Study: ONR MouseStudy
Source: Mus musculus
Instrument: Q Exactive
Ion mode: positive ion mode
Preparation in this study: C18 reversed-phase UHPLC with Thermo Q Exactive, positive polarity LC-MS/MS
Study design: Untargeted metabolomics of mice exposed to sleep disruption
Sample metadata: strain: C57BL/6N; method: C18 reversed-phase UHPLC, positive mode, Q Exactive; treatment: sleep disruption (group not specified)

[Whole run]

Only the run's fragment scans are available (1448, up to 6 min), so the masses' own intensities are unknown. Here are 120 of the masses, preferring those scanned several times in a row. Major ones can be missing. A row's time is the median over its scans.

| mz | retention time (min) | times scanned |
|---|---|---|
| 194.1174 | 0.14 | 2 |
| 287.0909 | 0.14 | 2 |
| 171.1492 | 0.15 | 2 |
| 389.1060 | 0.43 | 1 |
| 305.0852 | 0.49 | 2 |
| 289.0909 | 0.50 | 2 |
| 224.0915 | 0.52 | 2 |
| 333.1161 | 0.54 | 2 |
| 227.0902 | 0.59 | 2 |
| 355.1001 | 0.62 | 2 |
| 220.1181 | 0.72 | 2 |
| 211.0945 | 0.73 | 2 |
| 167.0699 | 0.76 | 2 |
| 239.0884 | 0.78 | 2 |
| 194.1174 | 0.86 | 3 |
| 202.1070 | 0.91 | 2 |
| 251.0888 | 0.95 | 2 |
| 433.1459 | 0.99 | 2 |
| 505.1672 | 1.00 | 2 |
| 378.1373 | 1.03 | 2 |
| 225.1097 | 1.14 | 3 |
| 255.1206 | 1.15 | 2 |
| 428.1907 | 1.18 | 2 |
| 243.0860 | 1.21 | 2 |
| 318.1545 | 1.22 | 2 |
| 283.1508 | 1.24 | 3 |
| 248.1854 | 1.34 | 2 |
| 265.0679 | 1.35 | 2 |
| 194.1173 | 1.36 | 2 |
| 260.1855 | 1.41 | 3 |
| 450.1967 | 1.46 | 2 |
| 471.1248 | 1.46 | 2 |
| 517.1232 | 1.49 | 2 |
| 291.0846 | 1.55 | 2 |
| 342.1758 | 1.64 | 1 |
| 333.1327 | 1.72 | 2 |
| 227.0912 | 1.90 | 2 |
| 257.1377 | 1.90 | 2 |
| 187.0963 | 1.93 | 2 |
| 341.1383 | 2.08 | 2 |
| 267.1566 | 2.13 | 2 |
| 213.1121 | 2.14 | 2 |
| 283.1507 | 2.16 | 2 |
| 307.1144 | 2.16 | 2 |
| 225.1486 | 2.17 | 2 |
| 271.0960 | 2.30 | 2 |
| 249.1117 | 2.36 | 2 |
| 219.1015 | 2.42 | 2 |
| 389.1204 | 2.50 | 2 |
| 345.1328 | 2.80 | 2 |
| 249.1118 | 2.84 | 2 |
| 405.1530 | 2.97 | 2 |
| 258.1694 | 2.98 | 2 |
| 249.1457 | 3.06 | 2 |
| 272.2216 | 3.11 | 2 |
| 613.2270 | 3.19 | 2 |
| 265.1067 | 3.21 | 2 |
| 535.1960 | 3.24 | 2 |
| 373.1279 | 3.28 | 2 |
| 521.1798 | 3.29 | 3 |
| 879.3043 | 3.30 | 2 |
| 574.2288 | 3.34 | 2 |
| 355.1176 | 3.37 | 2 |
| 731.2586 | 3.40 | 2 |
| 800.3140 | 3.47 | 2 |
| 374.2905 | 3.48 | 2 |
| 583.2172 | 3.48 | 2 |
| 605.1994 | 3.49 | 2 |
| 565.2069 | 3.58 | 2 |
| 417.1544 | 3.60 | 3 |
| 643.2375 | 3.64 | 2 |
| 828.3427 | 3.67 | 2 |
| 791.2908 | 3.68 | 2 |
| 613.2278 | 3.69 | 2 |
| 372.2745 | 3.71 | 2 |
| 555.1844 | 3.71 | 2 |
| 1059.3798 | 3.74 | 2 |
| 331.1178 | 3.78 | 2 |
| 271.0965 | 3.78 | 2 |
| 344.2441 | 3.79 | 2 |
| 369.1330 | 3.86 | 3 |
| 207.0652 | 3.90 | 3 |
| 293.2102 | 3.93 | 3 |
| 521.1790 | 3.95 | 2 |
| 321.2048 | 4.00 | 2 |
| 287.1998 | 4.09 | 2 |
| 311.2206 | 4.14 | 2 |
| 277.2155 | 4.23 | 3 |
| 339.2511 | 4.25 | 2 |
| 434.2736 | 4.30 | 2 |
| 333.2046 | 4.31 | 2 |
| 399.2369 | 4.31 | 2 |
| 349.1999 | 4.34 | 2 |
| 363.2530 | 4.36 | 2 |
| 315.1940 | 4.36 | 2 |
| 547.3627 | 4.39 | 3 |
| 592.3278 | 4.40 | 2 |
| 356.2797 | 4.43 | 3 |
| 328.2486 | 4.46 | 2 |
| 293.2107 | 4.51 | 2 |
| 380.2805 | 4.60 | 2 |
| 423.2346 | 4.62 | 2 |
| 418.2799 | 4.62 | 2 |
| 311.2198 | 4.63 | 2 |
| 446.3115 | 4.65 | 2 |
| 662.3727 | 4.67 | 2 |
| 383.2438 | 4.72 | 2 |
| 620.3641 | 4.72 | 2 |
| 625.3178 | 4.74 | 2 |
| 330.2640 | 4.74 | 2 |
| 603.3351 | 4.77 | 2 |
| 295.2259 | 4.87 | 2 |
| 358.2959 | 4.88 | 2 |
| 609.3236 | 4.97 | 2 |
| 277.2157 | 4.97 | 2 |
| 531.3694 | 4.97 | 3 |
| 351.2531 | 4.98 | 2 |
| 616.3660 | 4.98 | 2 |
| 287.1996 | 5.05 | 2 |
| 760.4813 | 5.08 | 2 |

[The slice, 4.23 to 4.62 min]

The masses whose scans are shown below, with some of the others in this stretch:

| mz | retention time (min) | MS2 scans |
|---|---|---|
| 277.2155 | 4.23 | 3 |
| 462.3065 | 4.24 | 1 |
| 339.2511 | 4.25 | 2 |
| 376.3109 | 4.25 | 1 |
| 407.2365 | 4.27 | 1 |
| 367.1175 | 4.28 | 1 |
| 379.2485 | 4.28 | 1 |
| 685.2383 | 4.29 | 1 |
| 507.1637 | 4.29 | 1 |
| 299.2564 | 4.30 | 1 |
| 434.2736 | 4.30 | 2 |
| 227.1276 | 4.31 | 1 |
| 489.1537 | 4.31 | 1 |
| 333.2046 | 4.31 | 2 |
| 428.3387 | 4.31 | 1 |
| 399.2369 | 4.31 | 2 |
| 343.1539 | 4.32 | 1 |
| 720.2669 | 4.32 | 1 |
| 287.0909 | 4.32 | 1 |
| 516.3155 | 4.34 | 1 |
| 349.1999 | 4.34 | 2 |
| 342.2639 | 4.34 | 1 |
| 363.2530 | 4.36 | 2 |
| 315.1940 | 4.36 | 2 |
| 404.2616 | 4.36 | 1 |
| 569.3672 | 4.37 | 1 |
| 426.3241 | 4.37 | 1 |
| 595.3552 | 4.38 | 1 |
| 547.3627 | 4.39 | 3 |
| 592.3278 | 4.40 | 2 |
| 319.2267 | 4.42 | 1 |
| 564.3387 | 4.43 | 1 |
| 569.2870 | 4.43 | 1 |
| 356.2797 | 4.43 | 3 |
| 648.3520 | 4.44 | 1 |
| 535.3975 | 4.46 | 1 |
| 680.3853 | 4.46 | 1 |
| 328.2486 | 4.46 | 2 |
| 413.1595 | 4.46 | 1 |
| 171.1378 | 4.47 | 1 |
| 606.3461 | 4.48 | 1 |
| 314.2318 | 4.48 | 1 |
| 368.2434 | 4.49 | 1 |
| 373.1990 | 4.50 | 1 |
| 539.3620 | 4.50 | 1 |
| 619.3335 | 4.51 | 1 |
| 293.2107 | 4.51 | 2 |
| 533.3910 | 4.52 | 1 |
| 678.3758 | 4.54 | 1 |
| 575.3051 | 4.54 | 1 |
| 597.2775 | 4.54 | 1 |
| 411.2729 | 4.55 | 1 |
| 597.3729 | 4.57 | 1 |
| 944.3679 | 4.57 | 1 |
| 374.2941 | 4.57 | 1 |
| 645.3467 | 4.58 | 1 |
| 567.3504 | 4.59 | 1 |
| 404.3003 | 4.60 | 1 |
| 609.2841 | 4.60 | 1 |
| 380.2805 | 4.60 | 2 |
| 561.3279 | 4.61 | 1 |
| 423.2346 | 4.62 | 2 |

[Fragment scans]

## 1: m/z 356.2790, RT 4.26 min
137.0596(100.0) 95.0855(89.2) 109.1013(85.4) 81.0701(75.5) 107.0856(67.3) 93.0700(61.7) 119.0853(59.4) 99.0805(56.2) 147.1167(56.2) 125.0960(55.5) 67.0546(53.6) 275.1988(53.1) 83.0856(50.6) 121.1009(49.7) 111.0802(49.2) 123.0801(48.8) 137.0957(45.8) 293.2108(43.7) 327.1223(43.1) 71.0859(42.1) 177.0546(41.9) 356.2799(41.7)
Fragment formulas: 109.1013 C8H13+, 95.0855 C7H11+. Composition C20H38NO4+; not identified further. Estimated probability 1.00.

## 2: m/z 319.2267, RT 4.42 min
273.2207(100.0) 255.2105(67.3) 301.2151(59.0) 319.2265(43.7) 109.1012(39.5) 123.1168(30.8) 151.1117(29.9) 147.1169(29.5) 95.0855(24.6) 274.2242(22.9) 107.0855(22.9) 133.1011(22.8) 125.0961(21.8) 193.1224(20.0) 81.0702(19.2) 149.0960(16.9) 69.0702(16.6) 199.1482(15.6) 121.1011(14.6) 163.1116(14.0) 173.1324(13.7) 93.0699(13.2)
Composition C20H31O3+; not identified further. Estimated probability 1.00. Class: Prenol lipids.

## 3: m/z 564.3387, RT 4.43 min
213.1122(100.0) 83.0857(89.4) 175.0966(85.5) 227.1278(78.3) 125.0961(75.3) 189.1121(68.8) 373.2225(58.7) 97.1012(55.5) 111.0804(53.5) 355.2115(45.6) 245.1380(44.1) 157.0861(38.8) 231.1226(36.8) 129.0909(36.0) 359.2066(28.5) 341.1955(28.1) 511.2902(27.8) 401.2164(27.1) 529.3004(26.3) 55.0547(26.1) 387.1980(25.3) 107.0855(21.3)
Tentative composition C27H50NO11+.

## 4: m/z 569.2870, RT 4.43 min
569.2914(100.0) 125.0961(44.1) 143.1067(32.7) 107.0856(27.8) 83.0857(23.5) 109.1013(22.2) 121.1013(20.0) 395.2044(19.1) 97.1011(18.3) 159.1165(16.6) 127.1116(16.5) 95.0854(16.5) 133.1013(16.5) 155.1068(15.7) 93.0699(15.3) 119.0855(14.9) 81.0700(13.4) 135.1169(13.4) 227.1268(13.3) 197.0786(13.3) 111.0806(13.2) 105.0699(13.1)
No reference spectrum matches. No formula scored well. Small ions: 121.1013 C9H13+, 109.1013 C8H13+, 107.0856 C8H11+, 97.1011 C7H13+, 83.0857 C6H11+.

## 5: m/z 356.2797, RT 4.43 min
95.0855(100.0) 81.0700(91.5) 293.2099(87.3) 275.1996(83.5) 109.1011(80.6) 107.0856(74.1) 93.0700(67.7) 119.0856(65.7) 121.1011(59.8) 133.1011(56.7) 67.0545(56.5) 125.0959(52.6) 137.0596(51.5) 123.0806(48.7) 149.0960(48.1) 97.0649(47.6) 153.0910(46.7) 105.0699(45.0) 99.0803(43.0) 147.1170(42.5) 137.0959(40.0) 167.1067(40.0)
Tentative composition C20H38NO4+. Estimated probability 0.88.

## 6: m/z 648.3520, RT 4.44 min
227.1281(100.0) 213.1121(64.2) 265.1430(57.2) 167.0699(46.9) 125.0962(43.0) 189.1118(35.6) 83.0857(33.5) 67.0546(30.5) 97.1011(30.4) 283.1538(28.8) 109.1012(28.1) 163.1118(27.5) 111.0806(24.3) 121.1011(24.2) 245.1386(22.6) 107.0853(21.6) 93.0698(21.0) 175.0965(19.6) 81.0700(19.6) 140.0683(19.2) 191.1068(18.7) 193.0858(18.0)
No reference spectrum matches. Formula candidates: C38H50NO8+ 0.24. Small ions: 125.0962 C8H13O+, 109.1012 C8H13+, 97.1011 C7H13+, 83.0857 C6H11+, 67.0546 C5H7+.

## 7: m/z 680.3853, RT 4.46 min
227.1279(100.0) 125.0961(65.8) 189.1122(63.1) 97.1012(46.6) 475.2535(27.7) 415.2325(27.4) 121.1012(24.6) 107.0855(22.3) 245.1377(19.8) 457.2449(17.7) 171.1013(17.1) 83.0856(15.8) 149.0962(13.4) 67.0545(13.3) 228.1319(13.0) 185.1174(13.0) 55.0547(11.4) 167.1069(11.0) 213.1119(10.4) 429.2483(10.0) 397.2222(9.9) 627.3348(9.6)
Tentative composition C32H58NO14+.

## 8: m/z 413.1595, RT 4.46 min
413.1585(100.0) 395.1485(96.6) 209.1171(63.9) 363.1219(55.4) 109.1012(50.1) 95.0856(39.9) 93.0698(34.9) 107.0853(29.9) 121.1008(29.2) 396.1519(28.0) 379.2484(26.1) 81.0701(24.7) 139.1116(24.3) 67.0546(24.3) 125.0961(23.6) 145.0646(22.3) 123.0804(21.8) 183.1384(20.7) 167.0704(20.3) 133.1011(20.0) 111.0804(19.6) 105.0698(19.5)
Assigned product ions: 395.1485 C23H23O6+, 363.1219 C22H19O5+, 209.1171 C12H17O3+, 109.1012 C8H13+. Level 4: C23H25O7+.

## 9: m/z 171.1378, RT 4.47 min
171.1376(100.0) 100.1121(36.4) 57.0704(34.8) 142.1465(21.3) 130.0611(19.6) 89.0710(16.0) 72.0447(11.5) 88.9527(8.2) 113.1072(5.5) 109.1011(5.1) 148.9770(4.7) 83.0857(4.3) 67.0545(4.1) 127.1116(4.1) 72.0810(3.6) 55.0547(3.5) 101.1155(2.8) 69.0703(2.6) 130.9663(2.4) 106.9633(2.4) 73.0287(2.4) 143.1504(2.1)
Ion C10H19O2+, likely [M+H]+ of C10H18O2; structure open.

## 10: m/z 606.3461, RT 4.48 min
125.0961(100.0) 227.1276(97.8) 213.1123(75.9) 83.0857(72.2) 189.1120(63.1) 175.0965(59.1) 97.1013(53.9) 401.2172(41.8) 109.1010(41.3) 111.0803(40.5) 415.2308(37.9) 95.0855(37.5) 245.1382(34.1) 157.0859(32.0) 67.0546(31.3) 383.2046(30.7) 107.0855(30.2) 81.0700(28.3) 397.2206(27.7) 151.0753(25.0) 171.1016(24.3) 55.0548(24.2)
Tentative composition C29H52NO12+.

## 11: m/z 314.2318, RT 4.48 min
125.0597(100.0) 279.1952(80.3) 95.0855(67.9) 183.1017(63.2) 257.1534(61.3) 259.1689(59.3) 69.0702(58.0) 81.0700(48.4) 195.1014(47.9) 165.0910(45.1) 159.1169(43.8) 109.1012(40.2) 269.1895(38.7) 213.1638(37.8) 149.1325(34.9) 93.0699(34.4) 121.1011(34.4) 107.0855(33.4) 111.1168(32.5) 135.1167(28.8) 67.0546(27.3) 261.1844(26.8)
Peaks explained: 279.1952 C17H27O3+, 125.0597 C7H9O2+. Ion C17H32NO4+, likely [M+NH4]+ of C17H28O4; structure open. Estimated probability 0.94.

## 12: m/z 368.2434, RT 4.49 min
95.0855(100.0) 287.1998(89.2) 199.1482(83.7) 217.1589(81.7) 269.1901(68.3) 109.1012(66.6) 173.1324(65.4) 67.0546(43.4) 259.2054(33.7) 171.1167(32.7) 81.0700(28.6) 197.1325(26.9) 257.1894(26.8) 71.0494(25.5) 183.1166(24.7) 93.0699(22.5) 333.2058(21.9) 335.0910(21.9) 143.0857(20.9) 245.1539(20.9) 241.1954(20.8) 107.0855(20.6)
Ion C20H34NO5+, likely [M+NH4]+ of C20H30O5; structure open. Estimated probability 0.97.

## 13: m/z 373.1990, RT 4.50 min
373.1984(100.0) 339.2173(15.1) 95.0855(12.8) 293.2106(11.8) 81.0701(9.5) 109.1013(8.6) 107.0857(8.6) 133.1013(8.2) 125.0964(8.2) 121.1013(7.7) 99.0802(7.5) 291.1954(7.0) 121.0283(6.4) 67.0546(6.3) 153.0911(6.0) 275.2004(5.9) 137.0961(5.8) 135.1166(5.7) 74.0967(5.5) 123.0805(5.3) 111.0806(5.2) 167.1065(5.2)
Comes out with scan 12, and together they fit one molecule, C20H30O5, as [M+NH4]+ there and [M+Na]+ here. So this ion is probably C20H30NaO5+.

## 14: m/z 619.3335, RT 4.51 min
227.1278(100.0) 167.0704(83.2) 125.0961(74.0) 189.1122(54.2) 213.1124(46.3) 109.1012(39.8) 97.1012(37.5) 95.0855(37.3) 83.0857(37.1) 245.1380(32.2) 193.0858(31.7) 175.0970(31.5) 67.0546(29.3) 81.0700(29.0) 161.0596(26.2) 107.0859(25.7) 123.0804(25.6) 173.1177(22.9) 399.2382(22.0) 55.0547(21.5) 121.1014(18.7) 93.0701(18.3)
Ion C30H51O13+, likely [M+H]+ of C30H50O13; structure open. Estimated probability 0.77.

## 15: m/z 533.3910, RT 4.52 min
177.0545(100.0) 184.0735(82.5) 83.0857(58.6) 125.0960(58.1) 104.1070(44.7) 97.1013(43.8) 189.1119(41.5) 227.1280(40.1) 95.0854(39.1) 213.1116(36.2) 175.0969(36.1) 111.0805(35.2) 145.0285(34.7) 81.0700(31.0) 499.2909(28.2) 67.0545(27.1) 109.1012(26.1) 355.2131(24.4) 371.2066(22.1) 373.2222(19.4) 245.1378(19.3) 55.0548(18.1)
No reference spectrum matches. No formula scored well. Small ions: 104.1070 C5H14NO+, 97.1013 C7H13+, 95.0854 C7H11+, 83.0857 C6H11+, 81.0700 C6H9+.

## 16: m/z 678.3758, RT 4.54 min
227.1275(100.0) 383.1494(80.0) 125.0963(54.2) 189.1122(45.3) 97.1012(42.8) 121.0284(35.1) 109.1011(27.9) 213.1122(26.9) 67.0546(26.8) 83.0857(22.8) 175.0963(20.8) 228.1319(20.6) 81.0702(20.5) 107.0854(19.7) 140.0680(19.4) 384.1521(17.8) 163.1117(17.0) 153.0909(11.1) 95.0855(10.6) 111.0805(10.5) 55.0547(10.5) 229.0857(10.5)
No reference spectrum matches. No formula scored well. Small ions: 125.0963 C8H13O+, 109.1011 C8H13+, 97.1012 C7H13+, 83.0857 C6H11+, 67.0546 C5H7+.

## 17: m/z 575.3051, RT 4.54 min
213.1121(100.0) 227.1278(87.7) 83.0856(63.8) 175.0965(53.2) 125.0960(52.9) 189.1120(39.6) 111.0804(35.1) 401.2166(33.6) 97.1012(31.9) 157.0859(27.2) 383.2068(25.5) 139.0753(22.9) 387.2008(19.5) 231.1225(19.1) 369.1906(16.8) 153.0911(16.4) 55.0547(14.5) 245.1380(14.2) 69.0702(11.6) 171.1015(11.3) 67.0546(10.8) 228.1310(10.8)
Peaks explained: 227.1278 C12H19O4+, 213.1121 C11H17O4+. Tentative composition C28H47O12+.

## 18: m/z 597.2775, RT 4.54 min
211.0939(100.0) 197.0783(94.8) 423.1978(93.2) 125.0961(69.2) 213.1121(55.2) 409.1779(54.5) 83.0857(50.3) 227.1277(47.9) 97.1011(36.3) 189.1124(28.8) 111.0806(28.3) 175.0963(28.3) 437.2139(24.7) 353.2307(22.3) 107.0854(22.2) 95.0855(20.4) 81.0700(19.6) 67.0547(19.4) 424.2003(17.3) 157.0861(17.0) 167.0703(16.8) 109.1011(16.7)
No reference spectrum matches. No formula scored well. Small ions: 107.0854 C8H11+, 97.1011 C7H13+, 95.0855 C7H11+, 83.0857 C6H11+, 81.0700 C6H9+.

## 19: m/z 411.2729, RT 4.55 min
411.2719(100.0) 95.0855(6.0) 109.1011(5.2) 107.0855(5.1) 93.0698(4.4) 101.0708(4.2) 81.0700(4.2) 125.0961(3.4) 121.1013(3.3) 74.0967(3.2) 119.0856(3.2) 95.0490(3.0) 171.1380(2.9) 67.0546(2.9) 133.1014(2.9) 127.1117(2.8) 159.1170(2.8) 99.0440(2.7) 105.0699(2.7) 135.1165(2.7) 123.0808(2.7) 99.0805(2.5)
Tentative composition C21H40NaO6+. This ion alone may not settle the call. Estimated probability 0.69.

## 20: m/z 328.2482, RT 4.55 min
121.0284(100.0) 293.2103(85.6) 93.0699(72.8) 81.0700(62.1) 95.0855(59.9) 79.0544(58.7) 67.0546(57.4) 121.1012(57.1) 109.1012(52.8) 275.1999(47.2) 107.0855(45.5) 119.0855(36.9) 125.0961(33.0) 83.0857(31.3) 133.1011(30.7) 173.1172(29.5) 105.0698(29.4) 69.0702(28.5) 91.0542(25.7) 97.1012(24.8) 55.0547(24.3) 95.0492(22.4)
Fragments: 293.2103 C18H29O3+, 121.0284 C7H5O2+. Ion C18H34NO4+, likely [M+NH4]+ of C18H30O4; structure open. Estimated probability 0.95.

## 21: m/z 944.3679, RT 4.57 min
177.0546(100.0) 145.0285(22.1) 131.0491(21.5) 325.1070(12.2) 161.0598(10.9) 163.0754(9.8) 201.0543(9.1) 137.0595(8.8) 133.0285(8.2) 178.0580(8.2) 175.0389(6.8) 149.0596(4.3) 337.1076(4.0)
Ion C50H58NO17+, likely [M+NH4]+ of C50H54O17; structure open. Estimated probability 0.97.

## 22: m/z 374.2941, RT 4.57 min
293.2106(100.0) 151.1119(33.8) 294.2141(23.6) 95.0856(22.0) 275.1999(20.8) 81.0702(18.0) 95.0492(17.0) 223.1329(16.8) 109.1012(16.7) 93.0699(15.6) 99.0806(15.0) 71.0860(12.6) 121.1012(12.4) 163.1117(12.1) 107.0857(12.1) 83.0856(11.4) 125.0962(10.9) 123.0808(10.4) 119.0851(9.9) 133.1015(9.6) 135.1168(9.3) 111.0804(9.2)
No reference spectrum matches. No formula scored well. Small ions: 151.1119 C10H15O+, 109.1012 C8H13+, 95.0856 C7H11+, 93.0699 C7H9+, 81.0702 C6H9+.

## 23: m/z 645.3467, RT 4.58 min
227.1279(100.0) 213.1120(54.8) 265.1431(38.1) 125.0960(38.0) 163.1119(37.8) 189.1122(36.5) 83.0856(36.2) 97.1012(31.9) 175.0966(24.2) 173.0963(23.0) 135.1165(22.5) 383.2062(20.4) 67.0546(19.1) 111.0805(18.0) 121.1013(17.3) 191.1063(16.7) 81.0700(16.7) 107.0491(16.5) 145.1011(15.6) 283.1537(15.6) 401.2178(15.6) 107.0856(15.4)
Tentative composition C32H53O13+. This ion alone may not settle the call. Estimated probability 0.77.

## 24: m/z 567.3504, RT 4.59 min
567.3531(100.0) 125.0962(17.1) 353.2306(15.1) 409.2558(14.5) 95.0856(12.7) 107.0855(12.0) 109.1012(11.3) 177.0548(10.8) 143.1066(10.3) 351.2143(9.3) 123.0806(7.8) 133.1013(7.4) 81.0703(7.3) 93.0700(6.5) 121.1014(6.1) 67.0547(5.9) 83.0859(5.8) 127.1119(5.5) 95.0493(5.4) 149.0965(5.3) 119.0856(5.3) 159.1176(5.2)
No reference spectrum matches. Formula candidates: C35H51O4S+ 0.23; C29H52NaO9+ 0.19. Small ions: 133.1013 C10H13+, 123.0806 C8H11O+, 109.1012 C8H13+, 107.0855 C8H11+, 95.0856 C7H11+.

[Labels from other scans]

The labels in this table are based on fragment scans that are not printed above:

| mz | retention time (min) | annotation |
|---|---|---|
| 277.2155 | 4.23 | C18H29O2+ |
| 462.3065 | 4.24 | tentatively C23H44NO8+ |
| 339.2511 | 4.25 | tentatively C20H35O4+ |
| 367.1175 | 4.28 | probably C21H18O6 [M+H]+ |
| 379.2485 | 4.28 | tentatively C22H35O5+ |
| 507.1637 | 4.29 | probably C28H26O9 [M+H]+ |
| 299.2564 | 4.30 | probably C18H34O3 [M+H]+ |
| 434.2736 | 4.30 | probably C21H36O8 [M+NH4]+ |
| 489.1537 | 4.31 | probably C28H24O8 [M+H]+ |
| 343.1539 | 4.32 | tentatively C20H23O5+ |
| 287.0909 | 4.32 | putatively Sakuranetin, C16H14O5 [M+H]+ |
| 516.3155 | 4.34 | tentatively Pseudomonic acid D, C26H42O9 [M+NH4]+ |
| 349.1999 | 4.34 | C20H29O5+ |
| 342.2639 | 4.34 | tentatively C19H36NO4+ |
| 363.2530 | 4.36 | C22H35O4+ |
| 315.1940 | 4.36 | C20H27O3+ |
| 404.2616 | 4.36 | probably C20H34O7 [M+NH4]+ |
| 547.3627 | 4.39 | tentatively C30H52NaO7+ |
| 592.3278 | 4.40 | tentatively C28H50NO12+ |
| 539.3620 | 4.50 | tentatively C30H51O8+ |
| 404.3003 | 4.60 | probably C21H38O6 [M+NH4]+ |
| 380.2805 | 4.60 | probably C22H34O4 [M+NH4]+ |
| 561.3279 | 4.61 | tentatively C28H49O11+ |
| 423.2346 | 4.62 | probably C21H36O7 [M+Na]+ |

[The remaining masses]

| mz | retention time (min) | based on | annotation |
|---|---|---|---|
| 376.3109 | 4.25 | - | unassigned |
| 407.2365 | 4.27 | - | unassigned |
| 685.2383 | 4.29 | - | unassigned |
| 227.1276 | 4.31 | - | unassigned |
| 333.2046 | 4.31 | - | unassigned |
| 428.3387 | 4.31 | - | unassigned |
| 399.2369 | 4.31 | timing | probably [M+H-H2O]+ of the molecule that gives 434.2736 (C21H36O8) |
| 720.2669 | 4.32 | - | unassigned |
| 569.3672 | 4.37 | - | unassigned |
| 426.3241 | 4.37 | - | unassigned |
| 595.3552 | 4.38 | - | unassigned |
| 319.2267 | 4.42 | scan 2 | C20H31O3+ |
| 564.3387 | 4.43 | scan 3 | tentatively C27H50NO11+ |
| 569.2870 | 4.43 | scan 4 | unassigned |
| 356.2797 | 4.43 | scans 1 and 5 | C20H38NO4+ |
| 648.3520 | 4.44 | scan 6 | unassigned |
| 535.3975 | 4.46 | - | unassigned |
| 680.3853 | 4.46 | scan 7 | tentatively C32H58NO14+ |
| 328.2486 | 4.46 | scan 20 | probably C18H30O4 [M+NH4]+ |
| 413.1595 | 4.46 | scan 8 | C23H25O7+ |
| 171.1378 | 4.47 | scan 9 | probably C10H18O2 [M+H]+ |
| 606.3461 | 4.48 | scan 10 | tentatively C29H52NO12+ |
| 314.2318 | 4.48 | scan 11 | probably C17H28O4 [M+NH4]+ |
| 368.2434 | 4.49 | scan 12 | probably C20H30O5 [M+NH4]+ |
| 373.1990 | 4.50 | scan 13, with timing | probably [M+Na]+ of the molecule that gives 368.2434 (C20H30O5) |
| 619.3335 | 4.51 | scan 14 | probably C30H50O13 [M+H]+ |
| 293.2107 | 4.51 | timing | probably [M+H-H2O]+ of the molecule that gives 328.2486 (C18H30O4) |
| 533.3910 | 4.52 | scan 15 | unassigned |
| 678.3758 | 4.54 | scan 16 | unassigned |
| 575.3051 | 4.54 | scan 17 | tentatively C28H47O12+ |
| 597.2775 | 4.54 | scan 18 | unassigned |
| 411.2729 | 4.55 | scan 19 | tentatively C21H40NaO6+ |
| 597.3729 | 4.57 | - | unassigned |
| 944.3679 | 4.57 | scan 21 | probably C50H54O17 [M+NH4]+ |
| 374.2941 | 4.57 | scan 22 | unassigned |
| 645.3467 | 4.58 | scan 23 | tentatively C32H53O13+ |
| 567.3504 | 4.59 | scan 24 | unassigned |
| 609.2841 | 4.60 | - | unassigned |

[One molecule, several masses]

- At 4.30 min, 2 masses probably come from one molecule, C21H36O8: 434.2736 [M+NH4]+ and 399.2369 [M+H-H2O]+.
- At 4.46 min, 2 masses probably come from one molecule, C18H30O4: 328.2486 [M+NH4]+ and 293.2107 [M+H-H2O]+.
- At 4.49 min, 2 masses probably come from one molecule, C20H30O5: 368.2434 [M+NH4]+ and 373.1990 [M+Na]+.